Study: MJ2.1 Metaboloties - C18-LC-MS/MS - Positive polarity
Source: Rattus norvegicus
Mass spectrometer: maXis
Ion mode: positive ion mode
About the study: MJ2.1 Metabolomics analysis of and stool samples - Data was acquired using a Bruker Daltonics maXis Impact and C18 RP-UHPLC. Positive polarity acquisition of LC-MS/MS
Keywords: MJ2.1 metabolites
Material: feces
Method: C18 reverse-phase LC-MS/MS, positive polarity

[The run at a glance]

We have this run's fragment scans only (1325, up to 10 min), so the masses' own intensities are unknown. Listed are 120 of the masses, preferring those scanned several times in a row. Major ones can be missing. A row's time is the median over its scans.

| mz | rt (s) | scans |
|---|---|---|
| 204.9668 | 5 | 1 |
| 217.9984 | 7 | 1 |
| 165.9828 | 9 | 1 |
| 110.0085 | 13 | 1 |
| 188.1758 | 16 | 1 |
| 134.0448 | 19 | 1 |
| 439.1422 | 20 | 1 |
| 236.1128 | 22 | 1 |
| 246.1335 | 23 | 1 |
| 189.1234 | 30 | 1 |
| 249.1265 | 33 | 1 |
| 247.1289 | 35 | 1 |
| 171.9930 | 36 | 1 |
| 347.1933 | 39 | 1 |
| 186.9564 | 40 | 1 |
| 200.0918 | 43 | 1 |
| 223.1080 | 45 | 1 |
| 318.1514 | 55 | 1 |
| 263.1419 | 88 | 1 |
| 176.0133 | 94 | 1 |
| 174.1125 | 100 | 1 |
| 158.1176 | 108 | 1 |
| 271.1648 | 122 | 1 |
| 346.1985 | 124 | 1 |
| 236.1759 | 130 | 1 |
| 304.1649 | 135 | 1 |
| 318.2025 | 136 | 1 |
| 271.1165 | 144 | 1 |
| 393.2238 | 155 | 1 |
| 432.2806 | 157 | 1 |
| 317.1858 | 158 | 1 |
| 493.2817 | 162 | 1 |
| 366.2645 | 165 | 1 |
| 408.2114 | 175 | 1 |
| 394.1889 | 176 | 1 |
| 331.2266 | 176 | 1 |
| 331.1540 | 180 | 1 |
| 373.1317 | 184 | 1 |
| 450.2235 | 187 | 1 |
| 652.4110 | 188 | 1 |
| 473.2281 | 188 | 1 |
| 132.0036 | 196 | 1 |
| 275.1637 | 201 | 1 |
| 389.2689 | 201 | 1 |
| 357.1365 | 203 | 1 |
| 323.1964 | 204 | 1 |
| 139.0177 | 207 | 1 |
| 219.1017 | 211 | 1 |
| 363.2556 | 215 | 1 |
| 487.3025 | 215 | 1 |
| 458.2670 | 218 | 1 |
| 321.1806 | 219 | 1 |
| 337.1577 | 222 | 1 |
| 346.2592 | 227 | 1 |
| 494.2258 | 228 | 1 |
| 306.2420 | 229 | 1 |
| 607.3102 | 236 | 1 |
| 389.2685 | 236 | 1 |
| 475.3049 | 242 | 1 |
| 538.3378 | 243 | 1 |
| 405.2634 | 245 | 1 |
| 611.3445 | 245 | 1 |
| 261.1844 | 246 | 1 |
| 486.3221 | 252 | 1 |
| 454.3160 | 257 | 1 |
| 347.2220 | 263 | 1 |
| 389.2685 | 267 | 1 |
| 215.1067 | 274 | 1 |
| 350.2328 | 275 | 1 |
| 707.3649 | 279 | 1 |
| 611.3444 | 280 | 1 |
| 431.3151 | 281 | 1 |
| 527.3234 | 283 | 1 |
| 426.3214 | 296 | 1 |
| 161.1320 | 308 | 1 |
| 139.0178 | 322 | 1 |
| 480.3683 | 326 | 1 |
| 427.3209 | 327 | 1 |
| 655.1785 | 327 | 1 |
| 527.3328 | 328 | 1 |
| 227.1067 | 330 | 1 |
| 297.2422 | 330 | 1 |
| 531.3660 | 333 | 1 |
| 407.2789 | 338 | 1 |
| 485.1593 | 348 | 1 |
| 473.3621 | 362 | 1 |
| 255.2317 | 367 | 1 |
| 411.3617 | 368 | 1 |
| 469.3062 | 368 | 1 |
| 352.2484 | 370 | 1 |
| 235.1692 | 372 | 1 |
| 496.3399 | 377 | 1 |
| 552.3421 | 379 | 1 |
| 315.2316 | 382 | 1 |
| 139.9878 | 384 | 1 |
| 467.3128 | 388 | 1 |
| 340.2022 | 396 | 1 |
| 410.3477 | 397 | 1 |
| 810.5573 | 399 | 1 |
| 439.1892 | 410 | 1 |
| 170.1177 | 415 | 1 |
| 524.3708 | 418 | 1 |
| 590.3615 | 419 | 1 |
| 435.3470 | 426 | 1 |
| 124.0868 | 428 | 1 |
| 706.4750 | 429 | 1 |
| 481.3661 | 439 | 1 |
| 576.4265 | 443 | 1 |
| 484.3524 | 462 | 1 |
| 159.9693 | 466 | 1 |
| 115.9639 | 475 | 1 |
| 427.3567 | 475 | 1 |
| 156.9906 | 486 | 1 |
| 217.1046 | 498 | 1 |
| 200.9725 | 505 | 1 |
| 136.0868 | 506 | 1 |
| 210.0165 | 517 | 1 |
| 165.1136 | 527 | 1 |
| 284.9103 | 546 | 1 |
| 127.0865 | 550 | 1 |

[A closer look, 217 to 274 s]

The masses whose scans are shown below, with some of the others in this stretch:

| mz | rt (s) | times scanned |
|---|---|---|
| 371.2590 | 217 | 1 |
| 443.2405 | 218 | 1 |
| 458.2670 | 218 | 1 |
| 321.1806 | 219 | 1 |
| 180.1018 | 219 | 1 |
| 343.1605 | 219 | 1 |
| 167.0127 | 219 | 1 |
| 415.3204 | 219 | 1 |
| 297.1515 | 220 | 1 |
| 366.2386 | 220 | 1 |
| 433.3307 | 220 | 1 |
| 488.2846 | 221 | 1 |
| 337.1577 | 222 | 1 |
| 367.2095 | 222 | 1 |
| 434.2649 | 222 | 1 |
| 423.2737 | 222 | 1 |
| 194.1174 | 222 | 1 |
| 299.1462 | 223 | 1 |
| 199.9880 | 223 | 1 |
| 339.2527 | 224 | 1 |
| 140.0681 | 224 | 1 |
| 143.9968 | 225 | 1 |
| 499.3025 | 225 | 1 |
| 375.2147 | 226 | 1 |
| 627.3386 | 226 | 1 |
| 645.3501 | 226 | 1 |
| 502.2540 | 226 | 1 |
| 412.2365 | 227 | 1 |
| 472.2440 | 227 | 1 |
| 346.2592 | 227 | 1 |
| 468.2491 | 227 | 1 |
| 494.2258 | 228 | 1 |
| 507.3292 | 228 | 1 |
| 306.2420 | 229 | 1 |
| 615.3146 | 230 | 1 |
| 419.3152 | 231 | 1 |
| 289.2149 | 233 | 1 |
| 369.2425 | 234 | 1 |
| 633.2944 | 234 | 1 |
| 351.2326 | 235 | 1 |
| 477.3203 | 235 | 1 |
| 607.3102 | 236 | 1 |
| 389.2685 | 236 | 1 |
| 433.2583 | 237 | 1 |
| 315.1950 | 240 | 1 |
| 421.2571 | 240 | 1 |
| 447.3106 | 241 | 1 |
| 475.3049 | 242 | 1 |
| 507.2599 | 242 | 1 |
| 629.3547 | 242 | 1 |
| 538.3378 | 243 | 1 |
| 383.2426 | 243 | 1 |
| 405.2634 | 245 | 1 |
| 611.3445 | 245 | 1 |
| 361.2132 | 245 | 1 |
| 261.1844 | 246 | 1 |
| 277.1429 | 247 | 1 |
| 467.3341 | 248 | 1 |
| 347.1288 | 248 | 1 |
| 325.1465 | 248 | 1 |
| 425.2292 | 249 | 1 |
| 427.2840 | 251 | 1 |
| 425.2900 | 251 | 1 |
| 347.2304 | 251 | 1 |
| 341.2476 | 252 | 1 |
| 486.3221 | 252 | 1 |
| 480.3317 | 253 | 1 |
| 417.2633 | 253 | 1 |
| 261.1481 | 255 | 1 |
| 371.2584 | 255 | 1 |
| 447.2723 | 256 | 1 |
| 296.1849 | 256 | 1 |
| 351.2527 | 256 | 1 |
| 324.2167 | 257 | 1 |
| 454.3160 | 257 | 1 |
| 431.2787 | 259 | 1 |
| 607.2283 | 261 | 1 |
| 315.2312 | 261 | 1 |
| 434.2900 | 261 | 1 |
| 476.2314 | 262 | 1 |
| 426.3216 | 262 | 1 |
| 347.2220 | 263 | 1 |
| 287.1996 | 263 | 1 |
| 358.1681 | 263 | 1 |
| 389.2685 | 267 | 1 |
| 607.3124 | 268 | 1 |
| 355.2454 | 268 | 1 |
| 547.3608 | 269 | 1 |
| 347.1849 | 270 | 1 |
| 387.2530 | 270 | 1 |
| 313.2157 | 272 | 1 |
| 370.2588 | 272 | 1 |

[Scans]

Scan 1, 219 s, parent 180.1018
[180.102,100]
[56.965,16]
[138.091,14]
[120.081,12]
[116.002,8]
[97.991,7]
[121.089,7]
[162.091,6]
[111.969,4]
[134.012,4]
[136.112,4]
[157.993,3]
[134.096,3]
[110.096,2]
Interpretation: Composition C10H14NO2+; not identified further. (p = 0.93).
Peak formulas, by exact mass:
180.102 precursor
162.091 C10H12NO+ loss of H2O
138.091 C8H12NO+ loss of C2H2O
136.112 C9H14N+ loss of CO2
134.096 C9H12N+ loss of CH2O2
121.089 C8H11N+•
120.081 C8H10N+ loss of C2H4O2
110.096 C7H12N+ loss of C3H2O2

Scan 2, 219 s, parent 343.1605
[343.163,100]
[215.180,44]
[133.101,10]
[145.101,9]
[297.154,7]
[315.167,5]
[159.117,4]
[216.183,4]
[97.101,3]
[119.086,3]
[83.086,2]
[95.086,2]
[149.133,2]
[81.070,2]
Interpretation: Losses from the precursor: CO to 315.167. Fragments with one fitting formula: 133.101 C10H13+, 119.086 C9H11+, 97.101 C7H13+. No confident formula. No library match.

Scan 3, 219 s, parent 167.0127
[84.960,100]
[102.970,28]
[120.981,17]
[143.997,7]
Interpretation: Reads as inorganic or metal-containing ion. (p = 0.80)

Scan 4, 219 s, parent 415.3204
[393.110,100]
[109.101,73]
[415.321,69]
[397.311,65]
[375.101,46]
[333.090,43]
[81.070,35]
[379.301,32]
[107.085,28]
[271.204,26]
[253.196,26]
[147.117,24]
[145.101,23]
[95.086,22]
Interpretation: Composition C27H43O3+; not identified further. (p = 0.99). Class: Steroids and steroid derivatives.
Peak formulas, by exact mass:
415.321 precursor
397.311 C27H41O2+ loss of H2O
379.301 C27H39O+ loss of 2 H2O
253.196 C19H25+
147.117 C11H15+
145.101 C11H13+
109.101 C8H13+
107.085 C8H11+
95.086 C7H11+
81.070 C6H9+

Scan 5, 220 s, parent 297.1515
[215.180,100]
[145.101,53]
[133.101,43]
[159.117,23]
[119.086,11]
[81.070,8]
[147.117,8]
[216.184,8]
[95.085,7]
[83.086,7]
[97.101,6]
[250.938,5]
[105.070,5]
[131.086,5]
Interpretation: Tentative formulas, best first: C16H25O3S+ 0.69. Assuming C16H25O3S+: assigned product ions: 215.180 C16H23+, 159.117 C12H15+, 147.117 C11H15+, 145.101 C11H13+, 133.101 C10H13+, 131.086 C10H11+, 119.086 C9H11+, 105.070 C8H9+, 97.101 C7H13+, 95.085 C7H11+, 83.086 C6H11+, 81.070 C6H9+. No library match.

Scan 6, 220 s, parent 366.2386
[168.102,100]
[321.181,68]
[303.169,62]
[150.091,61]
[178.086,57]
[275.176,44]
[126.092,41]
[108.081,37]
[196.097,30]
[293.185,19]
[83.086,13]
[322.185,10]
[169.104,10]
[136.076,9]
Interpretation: Losses from the precursor: C2H7N to 321.181, C3H9NO2 to 275.176. Fragments with one fitting formula: 150.091 C9H12NO+, 136.076 C8H10NO+, 126.092 C7H12NO+, 108.081 C7H10N+, 83.086 C6H11+. No confident formula. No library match.

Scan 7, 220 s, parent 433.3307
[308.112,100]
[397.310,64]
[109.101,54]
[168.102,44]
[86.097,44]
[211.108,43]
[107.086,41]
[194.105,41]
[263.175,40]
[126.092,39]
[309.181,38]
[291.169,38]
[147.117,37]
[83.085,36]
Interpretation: Losses from the precursor: 2 H2O to 397.310. Fragments with one fitting formula: 147.117 C11H15+, 126.092 C7H12NO+, 109.101 C8H13+, 107.086 C8H11+, 86.097 C5H12N+, 83.085 C6H11+. Commonly read as 86.097 (leucine or isoleucine immonium), though other structures fit. No confident formula. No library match.

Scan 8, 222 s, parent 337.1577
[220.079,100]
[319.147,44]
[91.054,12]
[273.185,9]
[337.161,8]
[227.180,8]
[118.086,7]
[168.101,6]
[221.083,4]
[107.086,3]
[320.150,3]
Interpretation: Likely formula C17H24N2O3S ([M+H]+, ion C17H25N2O3S+). A better scan would help confirm this. (p = 0.71).
Peak formulas, by exact mass:
337.161 precursor
319.147 C17H23N2O2S+ loss of H2O
220.079 C12H14NOS+
168.101 C9H14NO2+
118.086 C5H12NO2+
91.054 C7H7+

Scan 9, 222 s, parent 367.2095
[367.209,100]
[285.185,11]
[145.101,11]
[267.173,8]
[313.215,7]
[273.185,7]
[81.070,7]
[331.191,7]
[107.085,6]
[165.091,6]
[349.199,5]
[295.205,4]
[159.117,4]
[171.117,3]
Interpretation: Losses from the precursor: H2O to 349.199. Fragments with one fitting formula: 171.117 C13H15+, 159.117 C12H15+, 145.101 C11H13+, 107.085 C8H11+, 81.070 C6H9+. No confident formula. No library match.

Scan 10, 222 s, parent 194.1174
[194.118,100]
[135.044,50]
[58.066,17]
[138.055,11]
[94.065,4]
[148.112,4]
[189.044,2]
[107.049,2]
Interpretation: Composition C11H16NO2+; not identified further. (p = 1.00).
Peak formulas, by exact mass:
194.118 precursor
148.112 C10H14N+ loss of CH2O2
138.055 C7H8NO2+ loss of C4H8
135.044 C8H7O2+ loss of C3H9N
94.065 C6H8N+
58.066 C3H8N+

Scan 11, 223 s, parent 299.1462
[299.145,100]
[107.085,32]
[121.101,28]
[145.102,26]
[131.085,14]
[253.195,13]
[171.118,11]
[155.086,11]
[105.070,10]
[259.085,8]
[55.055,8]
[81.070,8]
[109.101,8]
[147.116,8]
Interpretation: Fragments with one fitting formula: 155.086 C12H11+, 147.116 C11H15+, 145.102 C11H13+, 131.085 C10H11+, 121.101 C9H13+, 109.101 C8H13+, 107.085 C8H11+, 105.070 C8H9+, 81.070 C6H9+, 55.055 C4H7+. No confident formula. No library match.

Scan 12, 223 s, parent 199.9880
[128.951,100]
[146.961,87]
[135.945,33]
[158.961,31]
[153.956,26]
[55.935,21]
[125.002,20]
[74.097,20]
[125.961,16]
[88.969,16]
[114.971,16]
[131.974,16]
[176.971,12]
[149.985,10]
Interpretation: Reads as inorganic or metal-containing ion. (p = 0.80)

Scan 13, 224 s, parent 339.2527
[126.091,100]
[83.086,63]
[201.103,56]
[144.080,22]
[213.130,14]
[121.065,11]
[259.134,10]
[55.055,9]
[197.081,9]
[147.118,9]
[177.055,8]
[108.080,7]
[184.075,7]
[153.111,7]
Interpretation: Ion formula probably C20H35O4+. Some main peaks are unassigned, so the spectrum may be mixed.

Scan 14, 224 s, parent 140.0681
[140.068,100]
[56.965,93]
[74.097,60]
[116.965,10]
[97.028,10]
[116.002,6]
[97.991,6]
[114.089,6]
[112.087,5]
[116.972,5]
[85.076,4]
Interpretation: No confident formula. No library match.

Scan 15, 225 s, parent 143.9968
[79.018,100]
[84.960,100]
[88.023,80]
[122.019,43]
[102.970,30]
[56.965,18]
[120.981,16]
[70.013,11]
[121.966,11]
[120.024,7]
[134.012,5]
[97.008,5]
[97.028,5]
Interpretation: Fragments with one fitting formula: 97.028 C5H5O2+, 79.018 C5H3O+. No confident formula. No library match.

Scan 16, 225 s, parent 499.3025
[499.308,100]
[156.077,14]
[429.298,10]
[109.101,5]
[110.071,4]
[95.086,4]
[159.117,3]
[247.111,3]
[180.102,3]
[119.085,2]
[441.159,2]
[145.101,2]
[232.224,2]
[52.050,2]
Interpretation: Fragments with one fitting formula: 159.117 C12H15+, 145.101 C11H13+, 119.085 C9H11+, 110.071 C5H8N3+, 109.101 C8H13+, 95.086 C7H11+. Commonly read as 110.071 (histidine immonium), though other structures fit. Tentative formulas, best first: C26H39N6O4+ 0.09. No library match.

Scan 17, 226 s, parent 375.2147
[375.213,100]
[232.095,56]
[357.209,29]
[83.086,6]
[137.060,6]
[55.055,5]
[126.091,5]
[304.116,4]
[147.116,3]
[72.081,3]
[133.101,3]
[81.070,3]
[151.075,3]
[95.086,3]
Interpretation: Composition C20H32NaO5+; not identified further.

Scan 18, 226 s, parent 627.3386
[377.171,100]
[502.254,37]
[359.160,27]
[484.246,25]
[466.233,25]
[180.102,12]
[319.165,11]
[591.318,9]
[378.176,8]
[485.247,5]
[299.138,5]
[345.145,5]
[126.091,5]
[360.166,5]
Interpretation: Ion formula probably C33H47N4O8+. (p = 0.63).
Peak formulas, by exact mass:
591.318 C33H43N4O6+ loss of 2 H2O
502.254 C26H36N3O7+
484.246 C26H34N3O6+
466.233 C26H32N3O5+
377.171 C19H25N2O6+
359.160 C19H23N2O5+
345.145 C18H21N2O5+
319.165 C17H23N2O4+
299.138 C17H19N2O3+
180.102 C10H14NO2+
126.091 C7H12NO+

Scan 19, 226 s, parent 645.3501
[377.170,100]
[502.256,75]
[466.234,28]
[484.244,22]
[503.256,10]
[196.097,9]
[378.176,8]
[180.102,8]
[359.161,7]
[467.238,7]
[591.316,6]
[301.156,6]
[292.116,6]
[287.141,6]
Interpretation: Likely formula C33H48N4O9 ([M+H]+, ion C33H49N4O9+). (p = 0.75).
Peak formulas, by exact mass:
591.316 C33H43N4O6+ loss of 3 H2O
502.256 C26H36N3O7+
484.244 C26H34N3O6+
466.234 C26H32N3O5+
377.170 C19H25N2O6+
359.161 C19H23N2O5+
301.156 C17H21N2O3+
196.097 C10H14NO3+
180.102 C10H14NO2+

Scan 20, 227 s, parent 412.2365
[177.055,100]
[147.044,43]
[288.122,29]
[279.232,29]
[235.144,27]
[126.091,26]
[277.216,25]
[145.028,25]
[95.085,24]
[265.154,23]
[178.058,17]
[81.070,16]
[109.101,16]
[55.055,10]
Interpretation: Ion formula probably C18H38NO7S+. A better scan would help confirm this. (p = 0.87).
Peak formulas, by exact mass:
177.055 C10H9O3+
147.044 C9H7O2+
145.028 C9H5O2+
109.101 C8H13+
95.085 C7H11+
81.070 C6H9+
55.055 C4H7+

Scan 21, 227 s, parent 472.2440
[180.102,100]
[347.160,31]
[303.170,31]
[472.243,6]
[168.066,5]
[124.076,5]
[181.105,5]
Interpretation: Ion formula probably C25H34N3O6+. This ion alone may not settle the call. (p = 0.69).
Peak formulas, by exact mass:
472.243 precursor
347.160 C18H23N2O5+
303.170 C17H23N2O3+
180.102 C10H14NO2+
168.066 C8H10NO3+
124.076 C7H10NO+

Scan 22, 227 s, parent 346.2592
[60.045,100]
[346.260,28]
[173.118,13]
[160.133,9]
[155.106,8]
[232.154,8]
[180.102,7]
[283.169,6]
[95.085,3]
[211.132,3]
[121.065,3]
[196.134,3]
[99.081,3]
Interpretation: Ion formula probably C18H36NO5+. A better scan would help confirm this. (p = 0.88).
Peak formulas, by exact mass:
346.260 precursor
232.154 C11H22NO4+
180.102 C10H14NO2+
173.118 C9H17O3+
160.133 C8H18NO2+
155.106 C9H15O2+
60.045 C2H6NO+

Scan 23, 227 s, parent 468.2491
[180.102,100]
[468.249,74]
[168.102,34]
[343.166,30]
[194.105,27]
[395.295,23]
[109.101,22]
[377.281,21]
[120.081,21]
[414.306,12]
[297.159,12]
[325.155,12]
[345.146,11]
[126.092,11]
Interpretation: Tentative formulas, best first: C26H34N3O5+ 0.84. The first would be C26H33N3O5 as [M+H]+. Assuming C26H34N3O5+: assigned product ions: 345.146 C18H21N2O5+, 343.166 C19H23N2O4+, 325.155 C19H21N2O3+, 297.159 C18H21N2O2+, 180.102 C10H14NO2+, 168.102 C9H14NO2+, 126.092 C7H12NO+, 120.081 C8H10N+, 109.101 C8H13+. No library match.

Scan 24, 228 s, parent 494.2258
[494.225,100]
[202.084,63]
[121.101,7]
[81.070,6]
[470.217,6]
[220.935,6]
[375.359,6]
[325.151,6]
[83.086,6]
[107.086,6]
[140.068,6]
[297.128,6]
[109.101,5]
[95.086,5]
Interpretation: Fragments with one fitting formula: 121.101 C9H13+, 109.101 C8H13+, 107.086 C8H11+, 95.086 C7H11+, 83.086 C6H11+, 81.070 C6H9+. No confident formula. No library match.

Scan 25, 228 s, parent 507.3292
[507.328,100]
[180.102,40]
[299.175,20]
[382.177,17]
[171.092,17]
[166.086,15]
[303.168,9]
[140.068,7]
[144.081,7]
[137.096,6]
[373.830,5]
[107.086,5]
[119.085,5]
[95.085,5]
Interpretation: Fragments with one fitting formula: 171.092 C11H11N2+, 144.081 C10H10N+, 119.085 C9H11+, 107.086 C8H11+, 95.085 C7H11+. No confident formula. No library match.

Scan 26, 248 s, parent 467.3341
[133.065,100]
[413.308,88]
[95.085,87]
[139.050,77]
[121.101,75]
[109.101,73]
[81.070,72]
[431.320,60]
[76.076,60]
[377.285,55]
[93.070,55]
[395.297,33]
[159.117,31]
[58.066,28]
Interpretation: Ion formula probably C27H47O6+. (p = 0.50).
Peak formulas, by exact mass:
377.285 C27H37O+
159.117 C12H15+
133.065 C9H9O+
121.101 C9H13+
109.101 C8H13+
95.085 C7H11+
93.070 C7H9+
81.070 C6H9+

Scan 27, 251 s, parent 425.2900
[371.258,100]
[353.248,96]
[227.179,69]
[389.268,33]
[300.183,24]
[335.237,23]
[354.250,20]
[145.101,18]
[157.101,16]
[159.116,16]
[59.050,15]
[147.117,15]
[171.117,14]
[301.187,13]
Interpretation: Likely formula C24H40O6 ([M+H]+, ion C24H41O6+). (p = 0.95). Class: Steroids and steroid derivatives.
Peak formulas, by exact mass:
389.268 C24H37O4+ loss of 2 H2O
371.258 C24H35O3+ loss of 3 H2O
353.248 C24H33O2+
335.237 C24H31O+
227.179 C17H23+
171.117 C13H15+
159.116 C12H15+
157.101 C12H13+
147.117 C11H15+
145.101 C11H13+
59.050 C3H7O+
Chance of each structure for C24H40O6 [M+H]+:
CC(CCC(=O)O)C1CCC2C3C(O)C(O)C4CC(O)CCC4(C)C3CC(O)C12C 0.17
CC(CCC(=O)O)C1(O)CCC2C3C(O)CC4CC(O)CCC4(C)C3CC(O)C21C 0.12
CC(CCC(=O)O)C1C(O)CC2C3C(O)CC4CC(O)CCC4(C)C3CC(O)C21C 0.08
1beta-Hydroxycholic acid, CC(CCC(=O)O)C1CCC2C3C(O)CC4CC(O)CC(O)C4(C)C3CC(O)C12C 0.08
something else 0.55

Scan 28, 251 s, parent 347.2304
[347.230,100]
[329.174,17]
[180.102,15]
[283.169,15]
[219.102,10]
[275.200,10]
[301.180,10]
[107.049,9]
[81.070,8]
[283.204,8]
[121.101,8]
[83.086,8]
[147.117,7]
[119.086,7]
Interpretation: Fragments with one fitting formula: 147.117 C11H15+, 121.101 C9H13+, 119.086 C9H11+, 107.049 C7H7O+, 83.086 C6H11+, 81.070 C6H9+. No confident formula. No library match.

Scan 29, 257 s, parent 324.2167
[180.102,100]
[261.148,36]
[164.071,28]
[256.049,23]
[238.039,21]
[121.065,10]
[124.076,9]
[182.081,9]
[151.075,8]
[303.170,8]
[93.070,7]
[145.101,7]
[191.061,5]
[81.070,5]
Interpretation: Composition C18H30NO4+; not identified further. (p = 0.98).
Peak formulas, by exact mass:
261.148 C16H21O3+
182.081 C9H12NO3+
180.102 C10H14NO2+
164.071 C9H10NO2+
151.075 C9H11O2+
145.101 C11H13+
121.065 C8H9O+
93.070 C7H9+
81.070 C6H9+

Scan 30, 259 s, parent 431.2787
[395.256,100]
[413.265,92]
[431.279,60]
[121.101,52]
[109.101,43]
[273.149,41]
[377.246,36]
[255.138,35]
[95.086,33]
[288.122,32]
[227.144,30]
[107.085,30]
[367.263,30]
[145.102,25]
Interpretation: Composition C26H39O5+; not identified further. (p = 1.00).
Peak formulas, by exact mass:
431.279 precursor
377.246 C26H33O2+ loss of 3 H2O
367.263 C25H35O2+ loss of CH2O2 + H2O
273.149 C17H21O3+
255.138 C17H19O2+
227.144 C16H19O+
145.102 C11H13+
121.101 C9H13+
109.101 C8H13+
107.085 C8H11+
95.086 C7H11+

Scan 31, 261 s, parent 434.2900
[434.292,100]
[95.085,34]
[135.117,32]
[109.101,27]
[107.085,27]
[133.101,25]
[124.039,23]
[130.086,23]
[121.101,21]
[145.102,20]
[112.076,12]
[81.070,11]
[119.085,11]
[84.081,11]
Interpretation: Composition C25H40NO5+; not identified further. (p = 0.99).
Peak formulas, by exact mass:
434.292 precursor
145.102 C11H13+
135.117 C10H15+
133.101 C10H13+
130.086 C6H12NO2+
124.039 C6H6NO2+
121.101 C9H13+
119.085 C9H11+
112.076 C6H10NO+
109.101 C8H13+
107.085 C8H11+
95.085 C7H11+
84.081 C5H10N+
81.070 C6H9+

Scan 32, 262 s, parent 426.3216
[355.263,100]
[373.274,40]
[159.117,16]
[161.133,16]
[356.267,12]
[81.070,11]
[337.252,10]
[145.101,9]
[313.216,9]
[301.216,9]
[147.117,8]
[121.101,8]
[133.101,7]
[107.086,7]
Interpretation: [M+NH4]+ of C24H40O5, probably Muricholic acid, CC(CCC(=O)O)C1CCC2C3C(O)C(O)C4CC(O)CCC4(C)C3CCC12C. (p = 0.72). Class: Steroids and steroid derivatives.
Peak formulas, by exact mass:
373.274 C24H37O3+ loss of 2 H2O + NH3
355.263 C24H35O2+
337.252 C24H33O+
313.216 C21H29O2+
161.133 C12H17+
159.117 C12H15+
147.117 C11H15+
145.101 C11H13+
133.101 C10H13+
121.101 C9H13+
107.086 C8H11+
81.070 C6H9+
Chance of each structure for C24H40O5 [M+NH4]+:
Muricholic acid, CC(CCC(=O)O)C1CCC2C3C(O)C(O)C4CC(O)CCC4(C)C3CCC12C 0.72
CC(CCC(=O)O)C1CCC2C3C(O)CC4CC(O)CCC4(C)C3C(O)CC12C 0.05
something else 0.23

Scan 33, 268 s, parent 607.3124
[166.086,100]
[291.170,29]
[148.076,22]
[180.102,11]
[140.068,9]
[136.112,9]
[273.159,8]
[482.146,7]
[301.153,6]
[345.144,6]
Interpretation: Likely formula C33H42N4O7 ([M+H]+, ion C33H43N4O7+). (p = 0.87). Class: Tetrapyrroles and derivatives.
Peak formulas, by exact mass:
345.144 C18H21N2O5+
291.170 C16H23N2O3+
273.159 C16H21N2O2+
180.102 C10H14NO2+
166.086 C9H12NO2+
148.076 C9H10NO+
136.112 C9H14N+

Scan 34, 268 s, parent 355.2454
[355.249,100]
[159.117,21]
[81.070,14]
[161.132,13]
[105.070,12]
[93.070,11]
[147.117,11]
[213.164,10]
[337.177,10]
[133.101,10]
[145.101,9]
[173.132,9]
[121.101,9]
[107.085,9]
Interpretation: Ion formula probably C20H35O5+. (p = 0.79).
Peak formulas, by exact mass:
355.249 precursor
173.132 C13H17+
161.132 C12H17+
159.117 C12H15+
147.117 C11H15+
145.101 C11H13+
133.101 C10H13+
121.101 C9H13+
107.085 C8H11+
105.070 C8H9+
93.070 C7H9+
81.070 C6H9+

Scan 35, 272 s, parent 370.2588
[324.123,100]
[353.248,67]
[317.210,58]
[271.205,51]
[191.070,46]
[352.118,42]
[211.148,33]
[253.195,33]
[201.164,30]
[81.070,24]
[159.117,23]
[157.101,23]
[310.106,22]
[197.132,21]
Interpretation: Ion formula probably C20H36NO5+. (p = 0.53).
Peak formulas, by exact mass:
317.210 C20H29O3+ loss of 2 H2O + NH3
271.205 C19H27O+
253.195 C19H25+
201.164 C15H21+
197.132 C15H17+
191.070 C11H11O3+
159.117 C12H15+
157.101 C12H13+
81.070 C6H9+

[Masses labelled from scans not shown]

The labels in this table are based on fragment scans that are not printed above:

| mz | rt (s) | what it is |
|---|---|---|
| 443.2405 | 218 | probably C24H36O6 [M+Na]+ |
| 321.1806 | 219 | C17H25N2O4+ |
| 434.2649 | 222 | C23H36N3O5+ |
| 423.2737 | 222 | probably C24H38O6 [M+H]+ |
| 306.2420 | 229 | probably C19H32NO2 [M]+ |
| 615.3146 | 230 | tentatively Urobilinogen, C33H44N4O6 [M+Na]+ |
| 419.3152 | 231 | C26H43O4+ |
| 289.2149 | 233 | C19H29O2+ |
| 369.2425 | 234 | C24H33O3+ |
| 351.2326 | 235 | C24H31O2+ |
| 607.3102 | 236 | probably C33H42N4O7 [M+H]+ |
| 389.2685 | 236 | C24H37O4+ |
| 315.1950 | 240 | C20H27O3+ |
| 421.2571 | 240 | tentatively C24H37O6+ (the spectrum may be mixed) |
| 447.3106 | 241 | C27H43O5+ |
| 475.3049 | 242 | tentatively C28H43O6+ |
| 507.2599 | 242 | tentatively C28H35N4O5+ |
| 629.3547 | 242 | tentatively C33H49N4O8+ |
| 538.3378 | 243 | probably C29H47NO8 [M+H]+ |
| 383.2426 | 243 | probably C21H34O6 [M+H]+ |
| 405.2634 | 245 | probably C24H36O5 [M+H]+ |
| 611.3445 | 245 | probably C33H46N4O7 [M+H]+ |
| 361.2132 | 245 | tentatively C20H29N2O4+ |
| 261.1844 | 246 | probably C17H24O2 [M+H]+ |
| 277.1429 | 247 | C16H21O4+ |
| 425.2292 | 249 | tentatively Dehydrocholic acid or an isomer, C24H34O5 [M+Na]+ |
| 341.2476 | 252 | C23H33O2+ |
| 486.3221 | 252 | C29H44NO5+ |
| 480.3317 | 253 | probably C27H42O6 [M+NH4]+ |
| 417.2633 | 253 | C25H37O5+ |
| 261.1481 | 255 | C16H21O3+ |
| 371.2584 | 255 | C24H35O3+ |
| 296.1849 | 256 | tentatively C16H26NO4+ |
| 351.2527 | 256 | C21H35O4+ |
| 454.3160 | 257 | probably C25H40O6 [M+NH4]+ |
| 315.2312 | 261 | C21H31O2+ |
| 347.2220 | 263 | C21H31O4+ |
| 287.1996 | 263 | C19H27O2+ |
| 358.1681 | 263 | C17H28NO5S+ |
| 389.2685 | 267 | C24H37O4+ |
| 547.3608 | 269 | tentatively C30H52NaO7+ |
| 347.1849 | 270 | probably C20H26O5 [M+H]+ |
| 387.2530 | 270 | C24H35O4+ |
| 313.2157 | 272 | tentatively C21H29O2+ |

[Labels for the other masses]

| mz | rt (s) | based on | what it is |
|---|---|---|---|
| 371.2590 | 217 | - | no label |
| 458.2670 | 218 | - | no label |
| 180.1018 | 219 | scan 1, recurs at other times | C10H14NO2+ (perhaps background, or a peak's tail) |
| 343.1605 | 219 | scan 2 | no label |
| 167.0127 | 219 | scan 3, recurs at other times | probably an inorganic or metal-containing ion (perhaps background, or a peak's tail) |
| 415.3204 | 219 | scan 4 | C27H43O3+ |
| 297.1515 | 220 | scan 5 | no label |
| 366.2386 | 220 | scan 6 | no label |
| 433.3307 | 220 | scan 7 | no label |
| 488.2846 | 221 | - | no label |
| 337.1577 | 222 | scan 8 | probably C17H24N2O3S [M+H]+ |
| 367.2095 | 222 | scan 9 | no label |
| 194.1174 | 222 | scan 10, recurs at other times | C11H16NO2+ (perhaps background, or a peak's tail) |
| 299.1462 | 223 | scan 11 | no label |
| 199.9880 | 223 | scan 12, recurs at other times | probably an inorganic or metal-containing ion (perhaps background, or a peak's tail) |
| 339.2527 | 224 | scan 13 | tentatively C20H35O4+ (the spectrum may be mixed) |
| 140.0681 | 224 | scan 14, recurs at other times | no label (perhaps background, or a peak's tail) |
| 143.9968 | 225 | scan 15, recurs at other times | no label (perhaps background, or a peak's tail) |
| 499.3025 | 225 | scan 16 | no label |
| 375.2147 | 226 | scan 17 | probably C20H32NaO5+ |
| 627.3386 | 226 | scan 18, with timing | probably [M+H-H2O]+ of the molecule that gives 645.3501 (C33H48N4O9) |
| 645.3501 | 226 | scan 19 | probably C33H48N4O9 [M+H]+ |
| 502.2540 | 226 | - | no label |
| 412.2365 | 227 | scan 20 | tentatively C18H38NO7S+ |
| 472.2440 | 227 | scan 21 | tentatively C25H34N3O6+ |
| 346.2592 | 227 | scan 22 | tentatively C18H36NO5+ |
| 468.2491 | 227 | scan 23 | no label |
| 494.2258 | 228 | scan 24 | no label |
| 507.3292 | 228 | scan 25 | no label |
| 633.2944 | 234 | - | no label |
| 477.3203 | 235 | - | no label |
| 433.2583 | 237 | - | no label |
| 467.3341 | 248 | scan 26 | tentatively C27H47O6+ |
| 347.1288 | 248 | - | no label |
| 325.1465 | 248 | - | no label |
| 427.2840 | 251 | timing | probably [M+H-2H2O]+ of the molecule that gives 480.3317 (C27H42O6) |
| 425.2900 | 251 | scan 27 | probably C24H40O6 [M+H]+ |
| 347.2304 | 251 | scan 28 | no label |
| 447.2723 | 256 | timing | probably [M+Na]+ of the molecule that gives 425.2900 (C24H40O6) |
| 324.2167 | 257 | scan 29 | C18H30NO4+ |
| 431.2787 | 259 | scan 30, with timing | C26H39O5+, though it may just be [M+Na]+ of the molecule that gives 426.3216 (likely Muricholic acid) |
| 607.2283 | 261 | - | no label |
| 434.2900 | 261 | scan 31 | C25H40NO5+ |
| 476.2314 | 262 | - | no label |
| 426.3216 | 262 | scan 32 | likely Muricholic acid, C24H40O5 [M+NH4]+ |
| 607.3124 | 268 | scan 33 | probably C33H42N4O7 [M+H]+ |
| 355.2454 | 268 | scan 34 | tentatively C20H35O5+ |
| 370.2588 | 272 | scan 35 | tentatively C20H36NO5+ |

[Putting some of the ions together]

- At 226 s, 2 masses probably come from one molecule, C33H48N4O9: 645.3501 [M+H]+ and 627.3386 [M+H-H2O]+.
- At 251 s, 2 masses probably come from one molecule, C24H40O6: 425.2900 [M+H]+ and 447.2723 [M+Na]+.
- At 253 s, 2 masses probably come from one molecule, C27H42O6: 480.3317 [M+NH4]+ and 427.2840 [M+H-2H2O]+.